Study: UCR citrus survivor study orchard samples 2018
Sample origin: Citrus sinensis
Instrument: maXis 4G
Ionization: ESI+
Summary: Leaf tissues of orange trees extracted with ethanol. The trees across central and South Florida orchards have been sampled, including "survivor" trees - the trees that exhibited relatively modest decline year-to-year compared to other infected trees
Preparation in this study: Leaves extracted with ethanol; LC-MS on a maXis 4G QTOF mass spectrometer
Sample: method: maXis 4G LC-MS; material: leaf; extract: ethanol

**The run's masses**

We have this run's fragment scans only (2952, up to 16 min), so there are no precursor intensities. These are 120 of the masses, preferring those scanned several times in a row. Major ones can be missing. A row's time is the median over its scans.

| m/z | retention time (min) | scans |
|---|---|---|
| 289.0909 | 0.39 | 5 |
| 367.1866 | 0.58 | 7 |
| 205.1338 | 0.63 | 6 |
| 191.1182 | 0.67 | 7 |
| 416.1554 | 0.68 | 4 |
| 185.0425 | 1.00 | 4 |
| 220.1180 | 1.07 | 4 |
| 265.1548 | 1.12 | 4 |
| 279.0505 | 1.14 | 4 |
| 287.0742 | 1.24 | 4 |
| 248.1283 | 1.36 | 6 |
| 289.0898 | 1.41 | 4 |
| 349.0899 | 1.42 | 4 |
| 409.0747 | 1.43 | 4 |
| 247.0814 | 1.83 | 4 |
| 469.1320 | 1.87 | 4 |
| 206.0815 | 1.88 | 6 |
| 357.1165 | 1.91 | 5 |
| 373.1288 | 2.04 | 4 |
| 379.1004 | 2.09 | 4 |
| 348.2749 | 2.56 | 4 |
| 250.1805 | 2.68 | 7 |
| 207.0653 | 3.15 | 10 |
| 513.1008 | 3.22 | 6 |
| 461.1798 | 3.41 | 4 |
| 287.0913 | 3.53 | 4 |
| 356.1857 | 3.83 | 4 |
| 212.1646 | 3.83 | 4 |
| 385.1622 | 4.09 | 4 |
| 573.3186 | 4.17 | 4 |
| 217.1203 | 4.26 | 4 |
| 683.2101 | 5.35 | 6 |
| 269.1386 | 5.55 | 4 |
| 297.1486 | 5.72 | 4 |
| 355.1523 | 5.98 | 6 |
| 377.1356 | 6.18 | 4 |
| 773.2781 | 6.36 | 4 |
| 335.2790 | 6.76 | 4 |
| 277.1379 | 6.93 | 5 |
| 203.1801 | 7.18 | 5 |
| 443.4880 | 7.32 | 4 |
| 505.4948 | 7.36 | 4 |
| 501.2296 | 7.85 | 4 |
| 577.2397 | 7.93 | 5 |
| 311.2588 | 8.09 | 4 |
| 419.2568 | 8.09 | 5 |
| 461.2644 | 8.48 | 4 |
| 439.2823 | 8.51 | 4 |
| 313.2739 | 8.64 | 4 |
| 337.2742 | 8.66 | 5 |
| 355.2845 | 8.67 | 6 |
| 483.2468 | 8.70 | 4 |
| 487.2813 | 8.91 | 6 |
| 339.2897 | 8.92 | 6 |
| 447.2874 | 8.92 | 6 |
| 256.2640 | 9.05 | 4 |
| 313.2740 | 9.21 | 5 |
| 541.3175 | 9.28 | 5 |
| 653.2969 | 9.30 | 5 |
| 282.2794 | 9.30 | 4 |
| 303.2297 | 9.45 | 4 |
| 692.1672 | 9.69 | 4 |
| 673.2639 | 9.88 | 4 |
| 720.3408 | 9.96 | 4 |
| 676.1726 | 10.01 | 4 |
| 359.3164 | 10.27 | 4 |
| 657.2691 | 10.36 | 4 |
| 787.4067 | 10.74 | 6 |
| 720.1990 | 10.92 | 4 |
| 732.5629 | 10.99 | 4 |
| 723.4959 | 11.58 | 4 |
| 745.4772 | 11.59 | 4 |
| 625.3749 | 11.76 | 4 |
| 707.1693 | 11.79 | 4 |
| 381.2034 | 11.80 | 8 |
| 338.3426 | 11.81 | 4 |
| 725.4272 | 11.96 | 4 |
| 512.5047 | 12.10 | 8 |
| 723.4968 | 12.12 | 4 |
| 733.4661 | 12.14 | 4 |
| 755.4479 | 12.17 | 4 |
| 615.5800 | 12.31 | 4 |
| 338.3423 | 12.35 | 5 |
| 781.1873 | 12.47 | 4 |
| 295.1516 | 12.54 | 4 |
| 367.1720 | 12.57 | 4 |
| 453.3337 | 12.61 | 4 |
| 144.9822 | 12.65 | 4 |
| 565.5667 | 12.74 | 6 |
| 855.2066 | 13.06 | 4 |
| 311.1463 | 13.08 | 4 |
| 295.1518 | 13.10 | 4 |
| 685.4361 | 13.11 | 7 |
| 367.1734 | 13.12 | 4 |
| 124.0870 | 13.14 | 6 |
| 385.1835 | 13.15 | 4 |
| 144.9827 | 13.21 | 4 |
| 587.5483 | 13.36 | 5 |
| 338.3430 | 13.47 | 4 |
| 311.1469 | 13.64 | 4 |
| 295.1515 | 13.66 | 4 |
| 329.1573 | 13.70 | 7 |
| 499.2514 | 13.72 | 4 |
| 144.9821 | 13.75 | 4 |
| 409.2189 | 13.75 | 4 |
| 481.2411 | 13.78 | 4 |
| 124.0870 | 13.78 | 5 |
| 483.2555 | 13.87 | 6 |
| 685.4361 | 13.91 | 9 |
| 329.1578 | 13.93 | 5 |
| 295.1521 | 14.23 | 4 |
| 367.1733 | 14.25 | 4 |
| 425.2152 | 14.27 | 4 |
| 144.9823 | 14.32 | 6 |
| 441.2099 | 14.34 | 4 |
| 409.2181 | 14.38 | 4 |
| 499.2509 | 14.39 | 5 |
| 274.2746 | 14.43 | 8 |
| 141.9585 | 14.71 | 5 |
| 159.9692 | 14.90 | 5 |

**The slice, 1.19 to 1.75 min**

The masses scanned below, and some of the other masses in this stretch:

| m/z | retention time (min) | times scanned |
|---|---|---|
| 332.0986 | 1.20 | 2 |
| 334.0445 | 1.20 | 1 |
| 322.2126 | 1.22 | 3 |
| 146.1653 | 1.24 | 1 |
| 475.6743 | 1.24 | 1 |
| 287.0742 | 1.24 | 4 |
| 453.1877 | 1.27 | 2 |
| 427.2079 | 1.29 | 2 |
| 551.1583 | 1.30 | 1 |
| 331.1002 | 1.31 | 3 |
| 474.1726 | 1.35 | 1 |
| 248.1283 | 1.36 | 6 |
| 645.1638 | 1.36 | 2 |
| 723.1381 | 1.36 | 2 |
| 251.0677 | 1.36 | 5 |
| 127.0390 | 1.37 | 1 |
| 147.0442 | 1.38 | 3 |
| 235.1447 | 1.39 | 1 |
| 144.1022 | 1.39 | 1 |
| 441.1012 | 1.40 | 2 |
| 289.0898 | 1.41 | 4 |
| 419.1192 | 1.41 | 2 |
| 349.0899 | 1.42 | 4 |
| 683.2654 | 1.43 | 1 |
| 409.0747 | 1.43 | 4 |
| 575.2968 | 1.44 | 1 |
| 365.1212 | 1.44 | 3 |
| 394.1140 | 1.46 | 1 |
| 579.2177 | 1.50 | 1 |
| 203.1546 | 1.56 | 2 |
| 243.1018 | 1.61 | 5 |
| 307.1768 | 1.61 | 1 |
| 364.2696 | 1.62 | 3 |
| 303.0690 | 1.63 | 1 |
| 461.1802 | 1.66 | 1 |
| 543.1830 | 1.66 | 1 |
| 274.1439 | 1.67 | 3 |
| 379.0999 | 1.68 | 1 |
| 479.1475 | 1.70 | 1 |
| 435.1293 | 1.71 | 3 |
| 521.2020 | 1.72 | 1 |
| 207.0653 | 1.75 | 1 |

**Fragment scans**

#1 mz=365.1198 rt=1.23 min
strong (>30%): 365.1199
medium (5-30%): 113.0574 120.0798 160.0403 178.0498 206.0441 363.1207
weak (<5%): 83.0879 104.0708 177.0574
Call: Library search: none. Formula: undetermined. By mass alone: 104.0708 C4H10NO2+.

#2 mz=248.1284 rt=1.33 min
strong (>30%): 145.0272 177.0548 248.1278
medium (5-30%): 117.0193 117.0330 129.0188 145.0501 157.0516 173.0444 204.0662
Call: Ion formula probably C14H18NO3+.

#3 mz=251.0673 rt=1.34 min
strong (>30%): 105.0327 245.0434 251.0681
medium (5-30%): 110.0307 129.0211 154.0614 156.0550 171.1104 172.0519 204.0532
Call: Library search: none. Formula: undetermined. Mass differences fit SO3 to 171.1104. By mass alone: 156.0550 C9H6N3+.

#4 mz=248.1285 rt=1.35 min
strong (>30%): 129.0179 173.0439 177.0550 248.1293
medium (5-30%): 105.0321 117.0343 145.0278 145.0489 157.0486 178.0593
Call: Ion formula probably C14H18NO3+.

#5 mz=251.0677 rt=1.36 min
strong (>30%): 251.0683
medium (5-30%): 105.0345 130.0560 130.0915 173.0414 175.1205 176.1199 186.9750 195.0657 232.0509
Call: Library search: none. Formula: undetermined.

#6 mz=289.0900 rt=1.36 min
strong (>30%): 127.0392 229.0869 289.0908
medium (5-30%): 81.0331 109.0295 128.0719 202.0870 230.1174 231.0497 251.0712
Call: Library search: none. Formula: undetermined. By mass alone: 127.0392 C6H7O3+.

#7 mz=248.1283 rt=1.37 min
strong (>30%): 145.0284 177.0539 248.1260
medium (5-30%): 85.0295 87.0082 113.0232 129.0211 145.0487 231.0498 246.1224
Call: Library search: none. Candidate ion formulas, none certain: C14H18NO3+ 0.69. If right, neutral C14H17NO3, [M+H]+. If C14H18NO3+: fragments: 177.0539 C10H9O3+, 145.0284 C9H5O2+, 113.0232 C5H5O3+, 87.0082 C3H3O3+.

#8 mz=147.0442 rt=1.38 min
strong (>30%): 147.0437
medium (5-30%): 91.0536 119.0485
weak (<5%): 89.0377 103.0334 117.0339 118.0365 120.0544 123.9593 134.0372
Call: Ion formula C9H7O2+; adduct and structure open. Possibly formed in the source. (p = 0.99).
Annotated peaks: 89.0377 C7H5+ (loss of C2H2O2) | 91.0536 C7H7+ (loss of C2O2) | 117.0339 C8H5O+ (loss of CH2O) | 119.0485 C8H7O+ (loss of CO) | 147.0437 precursor

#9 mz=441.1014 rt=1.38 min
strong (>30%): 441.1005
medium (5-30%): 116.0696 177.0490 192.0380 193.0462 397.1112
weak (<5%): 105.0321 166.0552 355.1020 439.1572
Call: Ion formula probably C17H22NaO12+. A better scan would help confirm this.

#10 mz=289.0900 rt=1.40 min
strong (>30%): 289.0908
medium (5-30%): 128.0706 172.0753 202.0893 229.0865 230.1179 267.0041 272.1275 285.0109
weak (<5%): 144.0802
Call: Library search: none. Formula: undetermined. By mass alone: 128.0706 C6H10NO2+.

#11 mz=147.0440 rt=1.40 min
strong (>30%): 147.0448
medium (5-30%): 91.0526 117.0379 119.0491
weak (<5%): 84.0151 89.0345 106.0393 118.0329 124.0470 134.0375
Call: Ion formula C9H7O2+; adduct and structure open. A better scan would help confirm this.

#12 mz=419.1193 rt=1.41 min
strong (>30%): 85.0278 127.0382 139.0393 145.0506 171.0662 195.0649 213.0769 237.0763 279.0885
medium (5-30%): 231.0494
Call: Likely formula C17H22O12 ([M+H]+, ion C17H23O12+). (p = 0.98).
Ranked candidates for C17H22O12 [M+H]+: COc1cc(OC2OC(COC(=O)CC(=O)O)C(O)C(O)C2O)cc(OC)c1O (in silico), p=10% | COc1cc(OC2OC(COC(=O)CC(=O)O)C(O)C(O)C2O)cc(O)c1OC (in silico), p=3% | something else, p=87%
Annotated peaks: 85.0278 C4H5O2+ | 127.0382 C6H7O3+ | 139.0393 C7H7O3+ | 195.0649 C10H11O4+ | 231.0494 C9H11O7+ (loss of C8H12O5) | 237.0763 C12H13O5+ (loss of C5H10O7)

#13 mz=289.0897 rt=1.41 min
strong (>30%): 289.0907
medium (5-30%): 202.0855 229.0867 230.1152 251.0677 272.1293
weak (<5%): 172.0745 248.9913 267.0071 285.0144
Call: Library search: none. Formula: undetermined.

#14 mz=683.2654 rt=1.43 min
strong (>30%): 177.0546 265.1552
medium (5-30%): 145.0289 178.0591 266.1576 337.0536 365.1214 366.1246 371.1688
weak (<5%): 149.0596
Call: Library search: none. Candidate ion formulas, none certain: C31H43N2O15+ 0.19.

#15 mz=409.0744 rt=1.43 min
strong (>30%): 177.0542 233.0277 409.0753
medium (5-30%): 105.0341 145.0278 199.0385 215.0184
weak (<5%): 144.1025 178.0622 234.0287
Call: Likely formula C16H18O11 ([M+Na]+, ion C16H18NaO11+). (p = 0.80).
Ranked candidates for C16H18O11 [M+Na]+: O-Feruloylgalactaric acid, COc1cc(C=CC(=O)OC(C(=O)O)C(O)C(O)C(O)C(=O)O)ccc1O, p=20% | something else, p=80%
Annotated peaks: 105.0341 C7H5O+ | 145.0278 C9H5O2+ | 177.0542 C10H9O3+ | 178.0622 C10H10O3+• | 199.0385 C12H7O3+ | 215.0184 C8H7O7+ (loss of C8H11NaO4) | 409.0753 precursor

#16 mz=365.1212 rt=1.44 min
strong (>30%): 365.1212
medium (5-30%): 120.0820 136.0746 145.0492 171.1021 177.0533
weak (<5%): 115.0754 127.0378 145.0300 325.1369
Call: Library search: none. Formula: undetermined. By mass alone: 171.1021 C9H15O3+, 115.0754 C6H11O2+.

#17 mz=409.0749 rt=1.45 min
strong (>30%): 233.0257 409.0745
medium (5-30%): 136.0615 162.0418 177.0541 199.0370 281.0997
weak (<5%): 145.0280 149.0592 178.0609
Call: Ion formula probably C16H18NaO11+. (p = 0.59).
Ranked candidates for C16H18O11 [M+Na]+: O-Feruloylgalactaric acid, COc1cc(C=CC(=O)OC(C(=O)O)C(O)C(O)C(O)C(=O)O)ccc1O, p=20% | something else, p=80%
Annotated peaks: 145.0280 C9H5O2+ | 149.0592 C9H9O2+ | 177.0541 C10H9O3+ | 199.0370 C10H8NaO3+ | 233.0257 C6H10NaO8+ (loss of C10H8O3) | 409.0745 precursor

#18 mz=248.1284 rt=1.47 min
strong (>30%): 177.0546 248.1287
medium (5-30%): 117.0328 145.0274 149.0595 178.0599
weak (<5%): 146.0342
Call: Ion formula C14H18NO3+; adduct and structure open. A better scan would help confirm this. (p = 0.92).
Annotated peaks: 117.0328 C8H5O+ (loss of C6H13NO2) | 145.0274 C9H5O2+ (loss of C5H13NO) | 149.0595 C9H9O2+ (loss of C5H9NO) | 177.0546 C10H9O3+ (loss of C4H9N) | 248.1287 precursor

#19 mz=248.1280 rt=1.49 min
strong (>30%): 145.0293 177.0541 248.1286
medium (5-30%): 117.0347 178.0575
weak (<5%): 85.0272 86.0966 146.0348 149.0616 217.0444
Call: Ion formula C14H18NO3+; adduct and structure open. A better scan would help confirm this. (p = 0.95).
Annotated peaks: 86.0966 C5H12N+ (loss of C9H6O3) | 177.0541 C10H9O3+ (loss of C4H9N) | 248.1286 precursor

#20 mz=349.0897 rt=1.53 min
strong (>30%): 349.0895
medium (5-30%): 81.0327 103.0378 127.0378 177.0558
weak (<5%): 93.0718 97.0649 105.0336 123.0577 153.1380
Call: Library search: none. Formula: undetermined. By mass alone: 97.0649 C6H9O+.

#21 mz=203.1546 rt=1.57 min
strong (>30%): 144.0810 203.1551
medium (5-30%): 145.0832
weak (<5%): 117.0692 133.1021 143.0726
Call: Ion formula C13H19N2+; adduct and structure open. (p = 1.00).
Annotated peaks: 144.0810 C10H10N+ (loss of C3H9N) | 203.1551 precursor

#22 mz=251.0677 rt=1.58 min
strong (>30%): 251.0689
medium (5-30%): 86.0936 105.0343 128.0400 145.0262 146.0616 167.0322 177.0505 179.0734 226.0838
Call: Ion formula probably C14H12NaO3+. A better scan would help confirm this.

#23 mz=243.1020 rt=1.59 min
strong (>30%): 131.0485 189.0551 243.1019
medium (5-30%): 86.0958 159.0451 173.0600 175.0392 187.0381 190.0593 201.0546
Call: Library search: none. Formula: undetermined. Mass differences fit C3H6 to 201.0546, C4H8 to 187.0381, C5H8 to 175.0392. By mass alone: 86.0958 C5H12N+.

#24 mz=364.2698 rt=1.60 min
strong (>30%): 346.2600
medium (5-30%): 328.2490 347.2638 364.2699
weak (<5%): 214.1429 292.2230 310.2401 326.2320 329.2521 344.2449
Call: Likely formula C18H37NO6 ([M+H]+, ion C18H38NO6+). (p = 0.98).
Ranked candidates for C18H37NO6 [M+H]+: OCCCC(O)CCCCCCCCC(O)C1NC(CO)C(O)C1O, p=11% | OCCCC(O)C(O)CCCCCCCCC1NC(CO)C(O)C1O, p=4% | OCCCCC(O)CCCCCCCC(O)C1NC(CO)C(O)C1O (in silico), p=4% | something else, p=81%
Annotated peaks: 328.2490 C18H34NO4+ (loss of 2 H2O) | 346.2600 C18H36NO5+ (loss of H2O) | 364.2699 precursor

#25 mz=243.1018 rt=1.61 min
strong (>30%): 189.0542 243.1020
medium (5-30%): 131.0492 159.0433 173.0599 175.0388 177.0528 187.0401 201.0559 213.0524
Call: Ion formula C15H15O3+; adduct and structure open. (p = 1.00).
Annotated peaks: 131.0492 C9H7O+ (loss of C6H8O2) | 159.0433 C10H7O2+ (loss of C5H8O) | 173.0599 C11H9O2+ (loss of C4H6O) | 175.0388 C10H7O3+ (loss of C5H8) | 189.0542 C11H9O3+ (loss of C4H6) | 243.1020 precursor

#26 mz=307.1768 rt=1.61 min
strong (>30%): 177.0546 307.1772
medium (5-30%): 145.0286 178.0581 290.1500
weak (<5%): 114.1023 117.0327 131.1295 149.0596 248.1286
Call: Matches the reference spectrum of Feruloyl agmatine. Formula C15H22N4O3, ion [M+H]+, structure COc1cc(C=CC(=O)NCCCCN=C(N)N)ccc1O. Isomers are not excluded.
Annotated peaks: 114.1023 C5H12N3+ (loss of C10H11NO3) | 117.0327 C8H5O+ (loss of C7H18N4O2) | 131.1295 C5H15N4+ (loss of C10H8O3) | 145.0286 C9H5O2+ (loss of C6H18N4O) | 149.0596 C9H9O2+ (loss of C6H14N4O) | 177.0546 C10H9O3+ feruloyl acylium | 248.1286 C14H18NO3+ (loss of CH5N3) | 290.1500 C15H20N3O3+ (loss of NH3) | 307.1772 precursor

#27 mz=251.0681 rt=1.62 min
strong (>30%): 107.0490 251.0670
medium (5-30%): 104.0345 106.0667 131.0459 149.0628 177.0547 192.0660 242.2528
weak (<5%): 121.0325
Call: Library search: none. Formula: undetermined. By mass alone: 107.0490 C7H7O+, 104.0345 C3H6NO3+.

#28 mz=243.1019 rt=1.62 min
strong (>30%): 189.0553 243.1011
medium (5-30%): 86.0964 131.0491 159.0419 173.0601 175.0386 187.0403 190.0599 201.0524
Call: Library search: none. Formula: undetermined. Mass differences fit C5H8 to 175.0386. By mass alone: 86.0964 C5H12N+. Commonly read as 86.0964 (leucine or isoleucine immonium), though other structures fit.

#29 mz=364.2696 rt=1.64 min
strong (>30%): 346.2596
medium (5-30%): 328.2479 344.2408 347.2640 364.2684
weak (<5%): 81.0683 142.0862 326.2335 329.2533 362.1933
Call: Ion formula probably C18H38NO6+. A better scan would help confirm this. (p = 0.82).
Ranked candidates for C18H37NO6 [M+H]+: OCCCC(O)CCCCCCCCC(O)C1NC(CO)C(O)C1O, p=11% | something else, p=89%
Annotated peaks: 328.2479 C18H34NO4+ (loss of 2 H2O) | 346.2596 C18H36NO5+ (loss of H2O) | 364.2684 precursor

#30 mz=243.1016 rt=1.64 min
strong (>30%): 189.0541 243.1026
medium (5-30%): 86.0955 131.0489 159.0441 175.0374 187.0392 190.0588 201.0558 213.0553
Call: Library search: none. Formula: undetermined. Mass differences fit C4H8 to 187.0392. By mass alone: 86.0955 C5H12N+.

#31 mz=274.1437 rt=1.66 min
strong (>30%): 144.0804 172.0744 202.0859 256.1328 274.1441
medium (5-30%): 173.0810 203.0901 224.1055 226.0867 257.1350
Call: Likely formula C16H19NO3 ([M+H]+, ion C16H20NO3+). (p = 0.92). Likely class: Quinolines and derivatives.
Ranked candidates: COc1c(CC2OC2(C)C)c(=O)n(C)c2ccccc12 as [M+H]+, p=14% | Edulinine, COc1c(CC(O)C(C)(C)O)c(=O)n(C)c2ccccc12 as [M+H-H2O]+, p=11% | Orijanone, COc1c(CC(=O)C(C)C)c(=O)n(C)c2ccccc12 as [M+H]+, p=11% | COc1c2c(nc3c(C)cccc13)OC(C(C)(C)O)C2 as [M+H]+ (in silico), p=6% | something else, p=58%
Annotated peaks: 144.0804 C10H10N+ (loss of C6H10O3) | 202.0859 C12H12NO2+ (loss of C4H8O) | 226.0867 C14H12NO2+ | 256.1328 C16H18NO2+ (loss of H2O) | 274.1441 precursor

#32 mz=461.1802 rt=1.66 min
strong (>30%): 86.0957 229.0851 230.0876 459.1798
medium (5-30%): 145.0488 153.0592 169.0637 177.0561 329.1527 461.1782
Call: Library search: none. Formula: undetermined. By mass alone: 86.0957 C5H12N+. Commonly read as 86.0957 (leucine or isoleucine immonium), though other structures fit.

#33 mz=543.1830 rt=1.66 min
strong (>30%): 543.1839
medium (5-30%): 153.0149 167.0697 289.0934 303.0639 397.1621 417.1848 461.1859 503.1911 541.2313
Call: Ion formula C26H32NaO11+; adduct and structure open. This ion alone may not settle the call. (p = 0.95).
Annotated peaks: 153.0149 C5H6NaO4+ | 167.0697 C9H11O3+ | 303.0639 C17H12NaO4+ | 397.1621 C21H26NaO6+ (loss of C5H6O5) | 503.1911 C26H31O10+ (loss of HNaO) | 543.1839 precursor

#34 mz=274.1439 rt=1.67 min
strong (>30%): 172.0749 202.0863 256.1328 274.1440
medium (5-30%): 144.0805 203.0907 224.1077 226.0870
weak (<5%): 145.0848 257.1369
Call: Likely formula C16H19NO3 ([M+H]+, ion C16H20NO3+). (p = 0.92).
Ranked candidates: COc1c(CC2OC2(C)C)c(=O)n(C)c2ccccc12 as [M+H]+, p=14% | Edulinine, COc1c(CC(O)C(C)(C)O)c(=O)n(C)c2ccccc12 as [M+H-H2O]+, p=11% | Orijanone, COc1c(CC(=O)C(C)C)c(=O)n(C)c2ccccc12 as [M+H]+, p=11% | COc1c2c(nc3c(C)cccc13)OC(C(C)(C)O)C2 as [M+H]+ (in silico), p=6% | something else, p=58%
Annotated peaks: 144.0805 C10H10N+ (loss of C6H10O3) | 172.0749 C11H10NO+ (loss of C5H10O2) | 202.0863 C12H12NO2+ (loss of C4H8O) | 224.1077 C15H14NO+ | 226.0870 C14H12NO2+ | 256.1328 C16H18NO2+ (loss of H2O) | 274.1440 precursor

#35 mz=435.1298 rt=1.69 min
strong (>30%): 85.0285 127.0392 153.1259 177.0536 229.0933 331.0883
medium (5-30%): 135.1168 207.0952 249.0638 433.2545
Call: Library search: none. Formula: undetermined. By mass alone: 135.1168 C10H15+, 127.0392 C6H7O3+, 85.0285 C4H5O2+.

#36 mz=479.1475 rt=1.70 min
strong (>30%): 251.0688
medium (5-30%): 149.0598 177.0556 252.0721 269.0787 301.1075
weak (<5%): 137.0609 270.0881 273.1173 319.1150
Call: Ion formula C28H24NaO6+; adduct and structure open. (p = 0.99).
Annotated peaks: 149.0598 C9H9O2+ | 269.0787 C14H14NaO4+ | 301.1075 C17H17O5+ (loss of C11H7NaO)

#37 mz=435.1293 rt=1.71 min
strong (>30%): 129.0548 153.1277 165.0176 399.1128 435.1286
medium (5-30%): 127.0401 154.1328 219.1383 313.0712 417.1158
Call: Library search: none. Formula: undetermined. By mass alone: 153.1277 C10H17O+, 129.0548 C6H9O3+.

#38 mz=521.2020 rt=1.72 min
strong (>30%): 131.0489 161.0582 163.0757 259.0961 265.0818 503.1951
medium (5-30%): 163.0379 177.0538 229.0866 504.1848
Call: Ion formula C26H33O11+; adduct and structure open. (p = 0.98).
Annotated peaks: 131.0489 C9H7O+ | 163.0379 C9H7O3+ | 163.0757 C10H11O2+ | 177.0538 C10H9O3+ | 229.0866 C14H13O3+ | 259.0961 C15H15O4+

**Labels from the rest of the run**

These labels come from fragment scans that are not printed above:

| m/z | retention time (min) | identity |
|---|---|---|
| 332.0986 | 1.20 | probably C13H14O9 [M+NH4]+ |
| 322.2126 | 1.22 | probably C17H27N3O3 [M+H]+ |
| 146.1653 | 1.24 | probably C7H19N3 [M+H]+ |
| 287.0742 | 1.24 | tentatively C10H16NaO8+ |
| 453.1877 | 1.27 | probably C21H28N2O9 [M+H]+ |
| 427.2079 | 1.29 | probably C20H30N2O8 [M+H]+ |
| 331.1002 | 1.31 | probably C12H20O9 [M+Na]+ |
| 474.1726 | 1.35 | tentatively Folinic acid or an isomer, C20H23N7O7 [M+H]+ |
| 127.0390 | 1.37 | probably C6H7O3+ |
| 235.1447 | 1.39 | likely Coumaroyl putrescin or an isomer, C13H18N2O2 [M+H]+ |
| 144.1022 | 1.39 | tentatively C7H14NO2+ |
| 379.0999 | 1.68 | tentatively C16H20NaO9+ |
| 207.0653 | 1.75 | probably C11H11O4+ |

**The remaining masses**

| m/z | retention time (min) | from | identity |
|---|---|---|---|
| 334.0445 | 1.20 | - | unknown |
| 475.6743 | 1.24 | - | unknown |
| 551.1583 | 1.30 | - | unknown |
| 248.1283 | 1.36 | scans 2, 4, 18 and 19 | tentatively C14H18NO3+ |
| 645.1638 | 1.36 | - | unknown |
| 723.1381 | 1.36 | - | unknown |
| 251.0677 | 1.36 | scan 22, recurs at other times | tentatively C14H12NaO3+ (perhaps background, or a peak's tail) |
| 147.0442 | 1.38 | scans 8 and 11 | C9H7O2+ |
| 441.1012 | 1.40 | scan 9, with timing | probably [M+Na]+ of the molecule that gives 419.1192 (C17H22O12) |
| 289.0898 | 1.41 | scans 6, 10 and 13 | unknown |
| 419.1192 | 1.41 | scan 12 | probably C17H22O12 [M+H]+ |
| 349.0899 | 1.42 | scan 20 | unknown |
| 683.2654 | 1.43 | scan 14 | unknown |
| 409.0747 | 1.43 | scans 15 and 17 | probably C16H18O11 [M+Na]+ |
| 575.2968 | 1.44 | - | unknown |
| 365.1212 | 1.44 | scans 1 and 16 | unknown |
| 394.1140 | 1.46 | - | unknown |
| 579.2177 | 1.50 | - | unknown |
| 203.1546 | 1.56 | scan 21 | C13H19N2+ |
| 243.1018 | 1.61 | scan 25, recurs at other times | C15H15O3+ (perhaps background, or a peak's tail) |
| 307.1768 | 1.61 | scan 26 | putatively Feruloyl agmatine, C15H22N4O3 [M+H]+ |
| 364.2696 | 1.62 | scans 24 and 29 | probably C18H37NO6 [M+H]+ |
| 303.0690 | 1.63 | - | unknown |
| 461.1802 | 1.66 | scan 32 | unknown |
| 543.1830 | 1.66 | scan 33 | probably C26H32NaO11+ |
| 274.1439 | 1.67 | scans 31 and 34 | probably C16H19NO3 [M+H]+ |
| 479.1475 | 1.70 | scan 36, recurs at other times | C28H24NaO6+ (perhaps background, or a peak's tail) |
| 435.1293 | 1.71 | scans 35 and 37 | unknown |
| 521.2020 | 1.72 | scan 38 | C26H33O11+ |

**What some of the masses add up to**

- At 1.41 min, 2 masses probably come from one molecule, C17H22O12: 419.1192 [M+H]+ and 441.1012 [M+Na]+.